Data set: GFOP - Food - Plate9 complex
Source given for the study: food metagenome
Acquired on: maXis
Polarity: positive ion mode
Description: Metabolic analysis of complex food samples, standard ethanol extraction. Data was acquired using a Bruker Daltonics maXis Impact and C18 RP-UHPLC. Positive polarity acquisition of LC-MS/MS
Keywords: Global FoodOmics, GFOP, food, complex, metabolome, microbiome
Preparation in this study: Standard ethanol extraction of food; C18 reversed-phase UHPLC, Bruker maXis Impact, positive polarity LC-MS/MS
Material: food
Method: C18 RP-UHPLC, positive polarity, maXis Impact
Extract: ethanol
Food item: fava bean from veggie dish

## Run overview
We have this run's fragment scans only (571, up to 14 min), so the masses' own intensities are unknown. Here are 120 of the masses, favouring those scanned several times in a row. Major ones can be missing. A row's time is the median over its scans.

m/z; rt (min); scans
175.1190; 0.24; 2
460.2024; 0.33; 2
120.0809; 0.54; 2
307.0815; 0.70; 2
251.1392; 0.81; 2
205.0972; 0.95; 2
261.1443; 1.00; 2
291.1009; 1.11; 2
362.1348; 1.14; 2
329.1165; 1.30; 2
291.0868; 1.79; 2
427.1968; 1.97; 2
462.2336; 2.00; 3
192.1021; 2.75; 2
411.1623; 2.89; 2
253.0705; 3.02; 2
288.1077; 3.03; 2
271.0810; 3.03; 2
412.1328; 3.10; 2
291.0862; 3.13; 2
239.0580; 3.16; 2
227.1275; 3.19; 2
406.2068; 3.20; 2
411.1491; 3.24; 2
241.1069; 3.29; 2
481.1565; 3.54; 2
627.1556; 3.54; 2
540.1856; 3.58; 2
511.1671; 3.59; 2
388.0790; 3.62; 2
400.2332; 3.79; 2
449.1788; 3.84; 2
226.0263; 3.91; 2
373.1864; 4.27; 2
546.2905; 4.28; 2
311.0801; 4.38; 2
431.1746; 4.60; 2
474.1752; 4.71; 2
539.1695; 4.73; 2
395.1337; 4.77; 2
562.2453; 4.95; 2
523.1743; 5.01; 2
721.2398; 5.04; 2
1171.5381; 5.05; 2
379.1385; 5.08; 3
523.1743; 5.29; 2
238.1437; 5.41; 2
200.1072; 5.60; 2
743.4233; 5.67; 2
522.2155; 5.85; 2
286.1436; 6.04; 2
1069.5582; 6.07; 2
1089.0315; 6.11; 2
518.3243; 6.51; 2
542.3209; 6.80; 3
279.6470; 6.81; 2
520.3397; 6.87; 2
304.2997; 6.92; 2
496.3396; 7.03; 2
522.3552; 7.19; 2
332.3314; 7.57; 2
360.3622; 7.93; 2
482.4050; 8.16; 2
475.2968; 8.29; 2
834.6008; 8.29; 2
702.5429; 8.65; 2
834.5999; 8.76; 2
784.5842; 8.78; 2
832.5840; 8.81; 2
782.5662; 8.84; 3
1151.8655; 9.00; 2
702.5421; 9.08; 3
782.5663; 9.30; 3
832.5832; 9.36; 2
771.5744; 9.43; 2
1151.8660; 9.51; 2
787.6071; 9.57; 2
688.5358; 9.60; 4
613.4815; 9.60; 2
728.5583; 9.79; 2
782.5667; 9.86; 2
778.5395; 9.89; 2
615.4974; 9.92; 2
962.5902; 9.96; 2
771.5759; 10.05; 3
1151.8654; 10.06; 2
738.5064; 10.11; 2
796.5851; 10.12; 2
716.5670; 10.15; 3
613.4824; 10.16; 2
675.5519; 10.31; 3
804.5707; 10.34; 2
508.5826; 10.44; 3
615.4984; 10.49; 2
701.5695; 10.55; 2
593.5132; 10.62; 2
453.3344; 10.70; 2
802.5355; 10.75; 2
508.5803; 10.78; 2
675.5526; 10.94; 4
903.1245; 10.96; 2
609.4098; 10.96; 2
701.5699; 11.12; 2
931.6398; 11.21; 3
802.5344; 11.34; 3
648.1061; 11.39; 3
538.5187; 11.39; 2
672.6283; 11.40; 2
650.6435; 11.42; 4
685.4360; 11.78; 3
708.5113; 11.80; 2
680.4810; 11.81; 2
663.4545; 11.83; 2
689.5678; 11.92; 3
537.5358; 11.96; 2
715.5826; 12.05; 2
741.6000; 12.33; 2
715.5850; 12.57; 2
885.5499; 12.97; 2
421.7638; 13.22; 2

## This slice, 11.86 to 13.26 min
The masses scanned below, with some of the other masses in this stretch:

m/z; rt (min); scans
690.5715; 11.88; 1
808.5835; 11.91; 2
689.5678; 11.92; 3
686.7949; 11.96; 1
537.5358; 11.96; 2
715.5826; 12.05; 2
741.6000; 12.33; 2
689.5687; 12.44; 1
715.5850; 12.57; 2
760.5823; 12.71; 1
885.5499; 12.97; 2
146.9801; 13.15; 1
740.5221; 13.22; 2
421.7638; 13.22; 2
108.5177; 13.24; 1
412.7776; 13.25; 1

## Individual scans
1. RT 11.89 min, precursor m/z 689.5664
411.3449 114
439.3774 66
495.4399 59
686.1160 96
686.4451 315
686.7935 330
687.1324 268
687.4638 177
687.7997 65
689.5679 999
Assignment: Best ion formula, uncertain: C41H78NaO6+.

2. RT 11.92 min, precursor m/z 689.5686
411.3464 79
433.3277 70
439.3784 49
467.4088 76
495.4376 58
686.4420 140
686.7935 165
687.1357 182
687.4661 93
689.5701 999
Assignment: Best ion formula, uncertain: C41H78NaO6+.

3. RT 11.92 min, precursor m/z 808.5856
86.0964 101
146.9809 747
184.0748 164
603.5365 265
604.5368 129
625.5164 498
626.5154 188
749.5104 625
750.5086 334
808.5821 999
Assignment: C44H84NNaO8P+; most likely C44H84NO8P as [M+Na]+. No structure assigned.
Peak assignments:
- 86.0964 = C5H12N+
- 146.9809 = C2H5NaO4P+
- 603.5365 = C39H71O4+
- 749.5104 = C41H75NaO8P+ loss of C3H9N
- 808.5821 = C44H84NNaO8P+ (precursor)

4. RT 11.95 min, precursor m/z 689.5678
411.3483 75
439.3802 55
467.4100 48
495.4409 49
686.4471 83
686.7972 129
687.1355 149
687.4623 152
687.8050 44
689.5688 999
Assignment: Best ion formula, uncertain: C41H78NaO6+.

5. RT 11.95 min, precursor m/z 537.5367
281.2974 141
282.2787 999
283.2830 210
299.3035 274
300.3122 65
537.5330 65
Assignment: Tentatively N-[2-(hexadecanoylamino)ethyl]hexadecanamide, CCCCCCCCCCCCCCCC(=O)NCCNC(=O)CCCCCCCCCCCCCCC or a related isomer (C34H68N2O2, [M+H]+). This scan alone may not settle the call.
Peak assignments:
- 282.2787 = C18H36NO+
- 537.5330 = C34H69N2O2+ (precursor)

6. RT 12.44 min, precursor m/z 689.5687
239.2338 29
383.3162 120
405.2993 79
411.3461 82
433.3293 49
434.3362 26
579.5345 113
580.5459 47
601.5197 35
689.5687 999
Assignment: C41H78NaO6+; most likely C41H78O6 as [M+Na]+. No structure assigned. Class: Glycerolipids.
Peak assignments:
- 383.3162 = C23H43O4+
- 405.2993 = C23H42NaO4+
- 433.3293 = C25H46NaO4+
- 689.5687 = C41H78NaO6+ (precursor)

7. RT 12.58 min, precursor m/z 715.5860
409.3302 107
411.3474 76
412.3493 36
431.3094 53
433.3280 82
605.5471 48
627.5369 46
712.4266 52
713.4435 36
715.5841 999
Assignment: C43H80NaO6+; most likely C43H80O6 as [M+Na]+. No structure assigned. Class: Glycerolipids.
Peak assignments:
- 411.3474 = C25H47O4+
- 433.3280 = C25H46NaO4+
- 605.5471 = C37H74NaO4+
- 627.5369 = C41H71O4+
- 715.5841 = C43H80NaO6+ (precursor)

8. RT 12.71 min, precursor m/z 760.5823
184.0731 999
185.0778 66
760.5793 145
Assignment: Lipid: PC 34:1 (C42H82NO8P, [M+H]+). Only the total of carbons and double bonds is known.
Peak assignments:
- 184.0731 = C5H15NO4P+
- 760.5793 = C42H83NO8P+ (precursor)

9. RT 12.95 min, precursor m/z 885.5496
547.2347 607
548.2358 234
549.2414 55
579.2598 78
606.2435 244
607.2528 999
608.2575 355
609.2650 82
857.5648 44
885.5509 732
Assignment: C55H73N4O6+; most likely C55H72N4O6 as [M+H]+. No structure assigned.
Peak assignments:
- 547.2347 = C33H31N4O4+
- 579.2598 = C34H35N4O5+
- 607.2528 = C35H35N4O6+
- 885.5509 = C55H73N4O6+ (precursor)

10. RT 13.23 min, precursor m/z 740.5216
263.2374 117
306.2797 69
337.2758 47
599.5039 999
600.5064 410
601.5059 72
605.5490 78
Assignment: PE 36:4, C41H74NO8P, [M+H]+; phosphatidylethanolamine by its class-specific fragments.
Peak assignments:
- 263.2374 = C18H31O+
- 306.2797 = C20H36NO+
- 599.5039 = C39H67O4+
- 605.5490 = C39H73O4+

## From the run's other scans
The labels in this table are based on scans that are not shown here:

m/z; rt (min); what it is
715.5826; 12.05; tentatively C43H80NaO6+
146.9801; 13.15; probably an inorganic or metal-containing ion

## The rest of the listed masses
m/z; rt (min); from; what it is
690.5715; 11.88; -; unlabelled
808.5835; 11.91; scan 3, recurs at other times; probably C44H84NO8P [M+Na]+ (perhaps background, or a peak's tail)
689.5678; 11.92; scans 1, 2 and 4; tentatively C41H78NaO6+
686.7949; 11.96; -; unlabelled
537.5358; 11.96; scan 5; tentatively N-[2-(hexadecanoylamino)ethyl]hexadecanamide or an isomer, C34H68N2O2 [M+H]+, usually a lab contaminant
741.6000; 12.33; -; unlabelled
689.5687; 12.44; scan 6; probably C41H78O6 [M+Na]+
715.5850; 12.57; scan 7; probably C43H80O6 [M+Na]+
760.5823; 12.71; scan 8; PC 34:1, C42H82NO8P [M+H]+
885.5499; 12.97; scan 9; probably C55H72N4O6 [M+H]+
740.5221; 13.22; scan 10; PE 36:4, C41H74NO8P [M+H]+
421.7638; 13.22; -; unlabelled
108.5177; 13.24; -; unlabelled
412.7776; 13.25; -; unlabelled